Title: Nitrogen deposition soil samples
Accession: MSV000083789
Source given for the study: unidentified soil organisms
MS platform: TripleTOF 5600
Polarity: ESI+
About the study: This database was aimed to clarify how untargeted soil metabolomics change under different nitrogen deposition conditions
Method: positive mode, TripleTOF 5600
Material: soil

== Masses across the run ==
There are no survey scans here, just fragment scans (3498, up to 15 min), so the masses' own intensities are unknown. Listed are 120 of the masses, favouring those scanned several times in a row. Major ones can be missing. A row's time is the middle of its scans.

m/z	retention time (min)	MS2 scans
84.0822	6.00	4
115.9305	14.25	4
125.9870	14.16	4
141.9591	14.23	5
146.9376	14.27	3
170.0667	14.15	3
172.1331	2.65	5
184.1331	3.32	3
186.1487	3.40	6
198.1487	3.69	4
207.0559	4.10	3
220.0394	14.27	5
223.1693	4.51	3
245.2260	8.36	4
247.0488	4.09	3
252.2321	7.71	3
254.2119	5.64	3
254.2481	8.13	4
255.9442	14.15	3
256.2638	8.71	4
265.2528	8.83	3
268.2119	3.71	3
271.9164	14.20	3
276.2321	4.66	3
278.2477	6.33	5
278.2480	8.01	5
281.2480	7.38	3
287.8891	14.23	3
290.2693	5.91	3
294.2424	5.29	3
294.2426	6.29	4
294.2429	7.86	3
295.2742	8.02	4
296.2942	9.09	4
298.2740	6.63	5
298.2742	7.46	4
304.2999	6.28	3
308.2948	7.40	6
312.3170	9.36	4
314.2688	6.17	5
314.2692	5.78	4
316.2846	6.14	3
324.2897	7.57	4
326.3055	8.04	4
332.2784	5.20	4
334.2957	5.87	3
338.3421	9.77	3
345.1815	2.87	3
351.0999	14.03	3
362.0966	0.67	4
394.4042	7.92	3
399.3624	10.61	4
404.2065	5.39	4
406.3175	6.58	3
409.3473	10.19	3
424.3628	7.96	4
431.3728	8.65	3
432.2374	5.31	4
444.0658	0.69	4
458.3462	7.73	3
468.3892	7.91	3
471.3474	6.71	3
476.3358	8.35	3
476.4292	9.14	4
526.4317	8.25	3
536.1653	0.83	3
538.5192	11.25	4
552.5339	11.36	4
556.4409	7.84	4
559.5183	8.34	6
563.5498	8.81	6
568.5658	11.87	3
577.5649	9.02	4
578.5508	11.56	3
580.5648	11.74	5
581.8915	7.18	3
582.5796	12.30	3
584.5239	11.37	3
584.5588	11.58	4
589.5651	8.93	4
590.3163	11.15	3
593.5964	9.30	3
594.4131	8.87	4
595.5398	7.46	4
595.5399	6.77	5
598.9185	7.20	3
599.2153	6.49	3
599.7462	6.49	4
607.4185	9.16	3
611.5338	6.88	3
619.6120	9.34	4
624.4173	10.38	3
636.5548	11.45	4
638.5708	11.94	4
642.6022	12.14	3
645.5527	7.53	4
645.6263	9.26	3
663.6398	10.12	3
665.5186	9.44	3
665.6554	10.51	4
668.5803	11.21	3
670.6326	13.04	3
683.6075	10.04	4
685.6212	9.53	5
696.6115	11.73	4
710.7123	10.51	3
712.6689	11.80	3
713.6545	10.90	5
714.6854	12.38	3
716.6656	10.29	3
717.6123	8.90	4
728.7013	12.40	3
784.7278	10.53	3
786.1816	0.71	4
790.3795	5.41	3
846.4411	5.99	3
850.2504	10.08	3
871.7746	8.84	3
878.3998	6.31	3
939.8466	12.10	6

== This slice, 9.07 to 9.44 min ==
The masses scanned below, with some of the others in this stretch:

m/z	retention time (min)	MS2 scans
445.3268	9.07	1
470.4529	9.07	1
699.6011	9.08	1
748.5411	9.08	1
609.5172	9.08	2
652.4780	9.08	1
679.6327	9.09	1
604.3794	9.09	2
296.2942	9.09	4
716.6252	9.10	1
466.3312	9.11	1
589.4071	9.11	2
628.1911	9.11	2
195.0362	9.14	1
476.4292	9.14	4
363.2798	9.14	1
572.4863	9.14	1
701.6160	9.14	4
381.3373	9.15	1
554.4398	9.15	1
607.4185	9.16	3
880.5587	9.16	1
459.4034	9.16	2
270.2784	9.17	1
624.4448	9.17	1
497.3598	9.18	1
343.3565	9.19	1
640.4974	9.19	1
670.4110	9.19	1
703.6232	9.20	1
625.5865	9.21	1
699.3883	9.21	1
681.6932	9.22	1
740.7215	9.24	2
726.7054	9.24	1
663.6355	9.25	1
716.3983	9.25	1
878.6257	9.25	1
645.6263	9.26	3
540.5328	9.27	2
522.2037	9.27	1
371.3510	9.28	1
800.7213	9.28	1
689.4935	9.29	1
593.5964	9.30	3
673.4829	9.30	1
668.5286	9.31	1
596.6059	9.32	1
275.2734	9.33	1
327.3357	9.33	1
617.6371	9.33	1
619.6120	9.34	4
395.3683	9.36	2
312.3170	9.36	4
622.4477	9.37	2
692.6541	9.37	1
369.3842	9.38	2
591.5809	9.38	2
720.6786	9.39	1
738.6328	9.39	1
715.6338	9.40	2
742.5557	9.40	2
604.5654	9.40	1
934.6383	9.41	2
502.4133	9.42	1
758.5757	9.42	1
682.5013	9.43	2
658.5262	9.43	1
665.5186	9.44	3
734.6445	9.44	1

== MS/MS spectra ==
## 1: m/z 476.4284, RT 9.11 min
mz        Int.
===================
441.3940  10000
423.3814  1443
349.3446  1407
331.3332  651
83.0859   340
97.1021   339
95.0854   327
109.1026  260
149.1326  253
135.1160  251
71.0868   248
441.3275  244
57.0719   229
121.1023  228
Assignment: Probably MG 24:0;O, C27H54O5, as [M+NH4]+.
Peak formulas, by exact mass: 441.3940: C27H53O4+ (loss of H2O + NH3); 423.3814: C27H51O3+ (loss of 2 H2O + NH3); 349.3446: C24H45O+; 331.3332: C24H43+

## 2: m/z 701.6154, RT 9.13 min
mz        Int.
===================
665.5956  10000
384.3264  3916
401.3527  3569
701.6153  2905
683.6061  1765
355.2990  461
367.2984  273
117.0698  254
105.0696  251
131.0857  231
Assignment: [M+H]+ of C44H80N2O4; a weak lead is CCCCCCC(O)CCCCCCCCCCC(=O)NCc1cccc(CNC(=O)CCCCCCCCCCC(O)CCCCCC)c1 or something close to it. Class: Fatty Acyls.
Peak formulas, by exact mass: 701.6153: C44H81N2O4+ (precursor); 683.6061: C44H79N2O3+ (loss of H2O); 665.5956: C44H77N2O2+ (loss of 2 H2O); 401.3527: C26H45N2O+; 384.3264: C26H42NO+; 355.2990: C25H39O+

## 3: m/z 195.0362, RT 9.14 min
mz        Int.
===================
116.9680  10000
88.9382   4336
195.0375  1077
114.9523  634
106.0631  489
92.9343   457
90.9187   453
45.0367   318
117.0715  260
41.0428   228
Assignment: Likely inorganic or metal-containing ion.

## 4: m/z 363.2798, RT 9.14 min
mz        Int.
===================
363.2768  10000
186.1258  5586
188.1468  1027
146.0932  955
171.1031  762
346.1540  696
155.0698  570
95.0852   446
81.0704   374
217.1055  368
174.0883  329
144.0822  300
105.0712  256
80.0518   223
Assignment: The ion is C25H35N2+. This scan alone may not settle the call.

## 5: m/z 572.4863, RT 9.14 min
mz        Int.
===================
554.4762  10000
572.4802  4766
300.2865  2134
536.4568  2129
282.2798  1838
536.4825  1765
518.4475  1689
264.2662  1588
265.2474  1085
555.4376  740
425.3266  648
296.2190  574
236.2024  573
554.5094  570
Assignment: Tentatively the lipid Cer 33:1;O5 (C33H65NO6, [M+H]+). This scan alone may not settle the call.
Peak formulas, by exact mass: 554.4762: C33H64NO5+ (loss of H2O); 282.2798: C18H36NO+; 264.2662: C18H34N+; 236.2024: C15H26NO+

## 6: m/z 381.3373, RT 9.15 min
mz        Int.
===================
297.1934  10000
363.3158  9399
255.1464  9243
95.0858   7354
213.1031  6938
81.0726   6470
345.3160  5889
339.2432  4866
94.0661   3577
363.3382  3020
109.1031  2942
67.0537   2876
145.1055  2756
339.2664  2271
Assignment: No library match. No formula scored well. Neutral losses: 2 H2O to 345.3160. Small ions: 95.0858 C7H11+, 94.0661 C6H8N+.

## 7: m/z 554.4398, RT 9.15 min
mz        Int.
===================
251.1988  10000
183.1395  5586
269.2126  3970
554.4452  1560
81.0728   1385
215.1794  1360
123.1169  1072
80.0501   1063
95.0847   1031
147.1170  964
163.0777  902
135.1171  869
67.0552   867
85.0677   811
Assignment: Ion C32H60NO6+, likely [M+NH4]+ of C32H56O6; structure open.
Peak formulas, by exact mass: 554.4452: C32H60NO6+ (precursor); 269.2126: C16H29O3+; 251.1988: C16H27O2+; 215.1794: C16H23+; 183.1395: C11H19O2+; 147.1170: C11H15+; 135.1171: C10H15+; 123.1169: C9H15+; 95.0847: C7H11+; 67.0552: C5H7+

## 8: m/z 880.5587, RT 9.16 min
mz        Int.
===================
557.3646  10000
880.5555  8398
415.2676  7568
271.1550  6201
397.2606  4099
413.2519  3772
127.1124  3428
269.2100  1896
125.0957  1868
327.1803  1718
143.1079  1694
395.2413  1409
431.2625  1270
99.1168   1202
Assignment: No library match. No formula scored well. Small ions: 143.1079 C8H15O2+, 99.1168 C7H15+.

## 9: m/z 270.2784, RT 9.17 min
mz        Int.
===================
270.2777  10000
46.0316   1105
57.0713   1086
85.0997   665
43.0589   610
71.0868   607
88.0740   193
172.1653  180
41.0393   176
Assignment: Tentative composition C17H36NO+.
Peak formulas, by exact mass: 270.2777: C17H36NO+ (precursor); 85.0997: C6H13+ (loss of C11H23NO); 71.0868: C5H11+ (loss of C12H25NO); 57.0713: C4H9+; 41.0393: C3H5+

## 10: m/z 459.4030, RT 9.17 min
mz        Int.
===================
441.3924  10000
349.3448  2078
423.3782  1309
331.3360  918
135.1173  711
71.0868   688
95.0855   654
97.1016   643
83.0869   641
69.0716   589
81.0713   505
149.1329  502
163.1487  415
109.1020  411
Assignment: Elutes with scan 1, and the two masses fit one molecule, C27H54O5, as [M+NH4]+ there and [M+H]+ here. Probably MG 24:0;O, C27H54O5, as [M+H]+.
Peak formulas, by exact mass: 441.3924: C27H53O4+ (loss of H2O); 349.3448: C24H45O+; 331.3360: C24H43+; 163.1487: C12H19+; 149.1329: C11H17+; 135.1173: C10H15+; 109.1020: C8H13+; 97.1016: C7H13+; 95.0855: C7H11+; 83.0869: C6H11+; 81.0713: C6H9+; 71.0868: C5H11+

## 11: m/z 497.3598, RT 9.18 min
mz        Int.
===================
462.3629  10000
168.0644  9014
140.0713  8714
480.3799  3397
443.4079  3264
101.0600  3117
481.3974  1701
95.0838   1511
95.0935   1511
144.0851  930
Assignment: Comes out with scan 1, and the two masses fit one molecule, C27H54O5, as [M+NH4]+ there and [M+K]+ here. That would make the ion C27H54KO5+.

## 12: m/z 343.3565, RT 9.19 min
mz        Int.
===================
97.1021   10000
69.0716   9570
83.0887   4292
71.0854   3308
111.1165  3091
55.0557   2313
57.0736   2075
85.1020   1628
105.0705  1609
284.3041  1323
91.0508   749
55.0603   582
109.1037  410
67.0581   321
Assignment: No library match. No formula scored well. Small ions: 111.1165 C8H15+, 105.0705 C8H9+, 97.1021 C7H13+, 85.1020 C6H13+, 71.0854 C5H11+, 55.0557 C4H7+.

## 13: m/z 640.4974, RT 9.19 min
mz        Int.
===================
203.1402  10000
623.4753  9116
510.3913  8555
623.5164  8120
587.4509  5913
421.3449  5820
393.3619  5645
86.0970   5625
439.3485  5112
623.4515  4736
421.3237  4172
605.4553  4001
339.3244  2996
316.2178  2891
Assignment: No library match. No formula scored well. Small ions: 86.0970 C5H12N+. Possible markers: 86.0970 (leucine or isoleucine immonium).

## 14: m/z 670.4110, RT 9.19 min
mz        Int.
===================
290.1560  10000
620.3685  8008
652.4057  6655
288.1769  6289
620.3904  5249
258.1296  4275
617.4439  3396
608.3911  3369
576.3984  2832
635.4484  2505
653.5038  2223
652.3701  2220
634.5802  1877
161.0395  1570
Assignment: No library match. No formula scored well.

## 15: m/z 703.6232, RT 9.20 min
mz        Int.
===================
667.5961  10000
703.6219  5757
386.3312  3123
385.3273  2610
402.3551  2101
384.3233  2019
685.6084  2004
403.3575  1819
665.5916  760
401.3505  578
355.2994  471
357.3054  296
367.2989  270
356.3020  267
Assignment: Tentative composition C44H81N2O4+. What was isolated is the M+2 isotope of that ion.

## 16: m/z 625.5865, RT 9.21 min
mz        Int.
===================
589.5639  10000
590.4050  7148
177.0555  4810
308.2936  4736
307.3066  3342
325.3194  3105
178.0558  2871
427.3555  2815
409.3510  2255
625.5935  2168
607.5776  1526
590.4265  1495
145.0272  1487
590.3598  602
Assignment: Ion C38H77N2O4+, likely [M+H]+ of C38H76N2O4; structure open.

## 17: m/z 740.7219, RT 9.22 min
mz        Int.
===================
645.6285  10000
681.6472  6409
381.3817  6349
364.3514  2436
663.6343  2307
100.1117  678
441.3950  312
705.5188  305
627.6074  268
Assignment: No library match. No formula scored well. Neutral losses: C3H9N to 681.6472. Small ions: 100.1117 C6H14N+.

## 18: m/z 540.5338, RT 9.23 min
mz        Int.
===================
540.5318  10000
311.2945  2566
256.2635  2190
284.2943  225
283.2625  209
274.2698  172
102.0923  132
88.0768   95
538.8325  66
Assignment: The ion is C34H70NO3+.
Peak formulas, by exact mass: 540.5318: C34H70NO3+ (precursor); 311.2945: C20H39O2+; 284.2943: C18H38NO+; 283.2625: C18H35O2+; 256.2635: C16H34NO+; 102.0923: C5H12NO+

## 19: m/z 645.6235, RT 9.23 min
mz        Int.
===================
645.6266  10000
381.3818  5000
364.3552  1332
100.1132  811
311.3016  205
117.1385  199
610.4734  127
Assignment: Likely N-[6-[[(Z)-octadec-9-enoyl]amino]hexyl]octadec-9-enamide, CCCCCCCCC=CCCCCCCCC(=O)NCCCCCCNC(=O)CCCCCCCC=CCCCCCCCC or a close isomer (C42H80N2O2, [M+H]+).
Peak formulas, by exact mass: 645.6266: C42H81N2O2+ (precursor); 381.3818: C24H49N2O+; 364.3552: C24H46NO+; 100.1132: C6H14N+

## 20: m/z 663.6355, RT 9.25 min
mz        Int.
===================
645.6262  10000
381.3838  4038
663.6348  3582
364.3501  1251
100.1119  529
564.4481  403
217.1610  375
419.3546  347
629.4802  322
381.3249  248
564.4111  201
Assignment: Ion C42H83N2O3+, likely [M+H]+ of C42H82N2O3; structure open. Class: Fatty Acyls.
Ranked candidates: 6% CCCCCCC(O)CCCCCCCCCCC(=O)NCCCCCCNC(=O)CCCCCCCCCCC(O)CCCCCC as [M+H-H2O]+; 6% CCCCCCCCC=CCCCCCCCC(=O)NCCCCCCNC(=O)CCCCCCCCCCC(O)CCCCCC as [M+H]+ (in silico); 88% something else
Peak formulas, by exact mass: 663.6348: C42H83N2O3+ (precursor); 645.6262: C42H81N2O2+ (loss of H2O); 381.3838: C24H49N2O+; 100.1119: C6H14N+

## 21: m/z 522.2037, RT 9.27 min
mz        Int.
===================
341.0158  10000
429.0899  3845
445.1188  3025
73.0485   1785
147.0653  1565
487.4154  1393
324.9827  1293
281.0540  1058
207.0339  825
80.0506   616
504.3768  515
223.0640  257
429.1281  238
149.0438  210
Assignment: The ion is C18H36NO16+. Some main peaks are unassigned, so the spectrum may be mixed.

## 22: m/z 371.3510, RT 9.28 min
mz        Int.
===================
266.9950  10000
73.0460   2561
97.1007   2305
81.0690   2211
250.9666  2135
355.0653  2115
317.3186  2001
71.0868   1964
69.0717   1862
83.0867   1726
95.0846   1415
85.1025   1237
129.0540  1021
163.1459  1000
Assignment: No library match. No formula scored well. Neutral losses: 3 H2O to 317.3186. Small ions: 97.1007 C7H13+, 85.1025 C6H13+, 83.0867 C6H11+, 71.0868 C5H11+.

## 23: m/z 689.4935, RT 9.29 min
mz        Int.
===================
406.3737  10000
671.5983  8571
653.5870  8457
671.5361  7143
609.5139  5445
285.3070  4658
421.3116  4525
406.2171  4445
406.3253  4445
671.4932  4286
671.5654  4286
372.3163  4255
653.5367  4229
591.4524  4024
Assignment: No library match. No formula scored well.

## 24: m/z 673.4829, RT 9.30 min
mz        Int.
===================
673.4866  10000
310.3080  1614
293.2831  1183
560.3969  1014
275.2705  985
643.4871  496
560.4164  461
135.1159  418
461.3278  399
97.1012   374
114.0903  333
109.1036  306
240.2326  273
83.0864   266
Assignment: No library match. No formula scored well. Small ions: 97.1012 C7H13+, 83.0864 C6H11+.

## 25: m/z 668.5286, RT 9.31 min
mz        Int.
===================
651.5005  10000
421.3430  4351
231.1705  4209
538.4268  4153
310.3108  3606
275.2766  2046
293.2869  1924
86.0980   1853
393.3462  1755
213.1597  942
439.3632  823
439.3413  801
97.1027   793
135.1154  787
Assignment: Ion C36H70N5O6+, likely [M+NH4]+ of C36H66N4O6; structure open. This scan alone may not settle the call.
Peak formulas, by exact mass: 651.5005: C36H67N4O6+ (loss of NH3); 439.3632: C24H47N4O3+; 439.3413: C26H47O5+; 421.3430: C25H45N2O3+; 310.3108: C20H40NO+; 231.1705: C11H23N2O3+; 213.1597: C11H21N2O2+; 135.1154: C10H15+

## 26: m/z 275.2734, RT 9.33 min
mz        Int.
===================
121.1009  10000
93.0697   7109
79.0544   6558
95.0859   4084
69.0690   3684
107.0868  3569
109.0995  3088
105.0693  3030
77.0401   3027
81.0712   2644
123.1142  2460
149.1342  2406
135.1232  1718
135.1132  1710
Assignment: The ion is C20H35+.
Peak formulas, by exact mass: 121.1009: C9H13+ (loss of C11H22); 107.0868: C8H11+ (loss of C12H24); 105.0693: C8H9+ (loss of C12H26); 95.0859: C7H11+ (loss of C13H24); 93.0697: C7H9+ (loss of C13H26); 81.0712: C6H9+ (loss of C14H26); 79.0544: C6H7+ (loss of C14H28); 69.0690: C5H9+

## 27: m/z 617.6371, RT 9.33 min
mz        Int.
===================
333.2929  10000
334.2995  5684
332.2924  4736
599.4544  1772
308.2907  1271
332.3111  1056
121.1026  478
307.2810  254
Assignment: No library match. Tentative formulas, best first: C41H81N2O+, score 0.30.

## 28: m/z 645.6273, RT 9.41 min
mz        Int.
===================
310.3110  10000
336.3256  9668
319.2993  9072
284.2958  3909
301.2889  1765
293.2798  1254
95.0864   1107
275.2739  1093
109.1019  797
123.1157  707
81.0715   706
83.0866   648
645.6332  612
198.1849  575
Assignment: Elutes with scan 20, and the two masses fit one molecule, C42H82N2O3, as [M+H]+ there and [M+H-H2O]+ here. Without that clue: [M+H]+ of C42H80N2O2; a weak lead is N-[6-[[(Z)-octadec-9-enoyl]amino]hexyl]octadec-9-enamide, CCCCCCCCC=CCCCCCCCC(=O)NCCCCCCNC(=O)CCCCCCCC=CCCCCCCCC or something close to it. This scan alone may not settle the call.
Peak formulas, by exact mass: 645.6332: C42H81N2O2+ (precursor); 336.3256: C22H42NO+; 319.2993: C22H39O+; 310.3110: C20H40NO+; 301.2889: C22H37+; 284.2958: C18H38NO+; 275.2739: C20H35+; 198.1849: C12H24NO+; 123.1157: C9H15+; 109.1019: C8H13+; 95.0864: C7H11+; 83.0866: C6H11+

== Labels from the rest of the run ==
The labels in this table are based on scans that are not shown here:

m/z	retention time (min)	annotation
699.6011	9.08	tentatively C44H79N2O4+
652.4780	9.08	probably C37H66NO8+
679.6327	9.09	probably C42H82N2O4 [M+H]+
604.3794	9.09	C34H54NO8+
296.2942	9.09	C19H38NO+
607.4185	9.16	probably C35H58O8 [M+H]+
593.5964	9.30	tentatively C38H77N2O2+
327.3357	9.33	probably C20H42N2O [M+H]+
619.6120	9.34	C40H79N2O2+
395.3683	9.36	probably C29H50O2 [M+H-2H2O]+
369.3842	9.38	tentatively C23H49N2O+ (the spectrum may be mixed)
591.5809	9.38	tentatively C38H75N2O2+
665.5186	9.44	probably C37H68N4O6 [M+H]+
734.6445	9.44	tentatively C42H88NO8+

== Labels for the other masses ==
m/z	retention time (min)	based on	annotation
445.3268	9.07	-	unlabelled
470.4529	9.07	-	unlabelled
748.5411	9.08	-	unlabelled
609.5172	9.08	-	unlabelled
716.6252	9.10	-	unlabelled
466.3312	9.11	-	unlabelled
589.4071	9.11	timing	probably [M+H-H2O]+ of the molecule that gives 607.4185 (C35H58O8)
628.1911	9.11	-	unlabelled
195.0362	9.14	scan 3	probably an inorganic or metal-containing ion
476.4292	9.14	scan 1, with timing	probably [M+NH4]+ of the molecule that gives 459.4034 (likely MG 24:0;O)
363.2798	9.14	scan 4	probably C25H35N2+
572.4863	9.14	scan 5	tentatively Cer 33:1;O5, C33H65NO6 [M+H]+
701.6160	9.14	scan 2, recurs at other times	tentatively CCCCCCC(O)CCCCCCCCCCC(=O)NCc1cccc(CNC(=O)CCCCCCCCCCC(O)CCCCCC)c1 or an isomer, C44H80N2O4 [M+H]+, usually a lab contaminant (perhaps background, or a peak's tail)
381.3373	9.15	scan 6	unlabelled
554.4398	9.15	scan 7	probably C32H56O6 [M+NH4]+
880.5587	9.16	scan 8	unlabelled
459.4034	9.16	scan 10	likely MG 24:0;O, C27H54O5 [M+H]+
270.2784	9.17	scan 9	tentatively C17H36NO+
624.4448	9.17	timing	probably [M+NH4]+ of the molecule that gives 607.4185 (C35H58O8)
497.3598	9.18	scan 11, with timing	probably [M+K]+ of the molecule that gives 459.4034 (likely MG 24:0;O)
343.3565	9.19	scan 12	unlabelled
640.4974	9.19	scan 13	unlabelled
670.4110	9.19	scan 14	unlabelled
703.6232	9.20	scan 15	perhaps an isotope peak of C44H81N2O4+
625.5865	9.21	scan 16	probably C38H76N2O4 [M+H]+
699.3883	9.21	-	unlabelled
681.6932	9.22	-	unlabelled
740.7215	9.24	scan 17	unlabelled
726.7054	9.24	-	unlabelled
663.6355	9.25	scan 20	probably C42H82N2O3 [M+H]+
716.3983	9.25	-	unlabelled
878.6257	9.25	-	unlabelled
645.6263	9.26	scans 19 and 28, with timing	likely N-[6-[[(Z)-octadec-9-enoyl]amino]hexyl]octadec-9-enamide or an isomer, C42H80N2O2 [M+H]+, usually a lab contaminant, though it may just be [M+H-H2O]+ of the molecule that gives 663.6355 (C42H82N2O3)
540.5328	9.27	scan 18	C34H70NO3+
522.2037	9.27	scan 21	probably C18H36NO16+ (the spectrum may be mixed)
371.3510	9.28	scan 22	unlabelled
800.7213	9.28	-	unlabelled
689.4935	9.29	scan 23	unlabelled
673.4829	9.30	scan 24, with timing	probably [M+Na]+ of the molecule that gives 668.5286 (C36H66N4O6)
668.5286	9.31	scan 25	probably C36H66N4O6 [M+NH4]+
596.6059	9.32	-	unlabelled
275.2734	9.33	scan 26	C20H35+
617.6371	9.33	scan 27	unlabelled
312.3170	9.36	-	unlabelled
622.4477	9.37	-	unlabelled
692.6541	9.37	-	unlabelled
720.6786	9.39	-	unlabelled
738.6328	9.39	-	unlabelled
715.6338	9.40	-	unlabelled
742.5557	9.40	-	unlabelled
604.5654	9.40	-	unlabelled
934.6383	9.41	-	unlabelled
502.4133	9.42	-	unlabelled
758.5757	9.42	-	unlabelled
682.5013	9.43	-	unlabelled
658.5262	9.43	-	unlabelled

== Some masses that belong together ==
- At 9.16 min, 3 masses probably come from one molecule, C35H58O8: 607.4185 [M+H]+, 624.4448 [M+NH4]+ and 589.4071 [M+H-H2O]+.
- At 9.16 min, 3 masses probably come from one molecule, likely MG 24:0;O (C27H54O5): 459.4034 [M+H]+, 476.4292 [M+NH4]+ and 497.3598 [M+K]+.
- At 9.31 min, 2 masses probably come from one molecule, C36H66N4O6: 668.5286 [M+NH4]+ and 673.4829 [M+Na]+.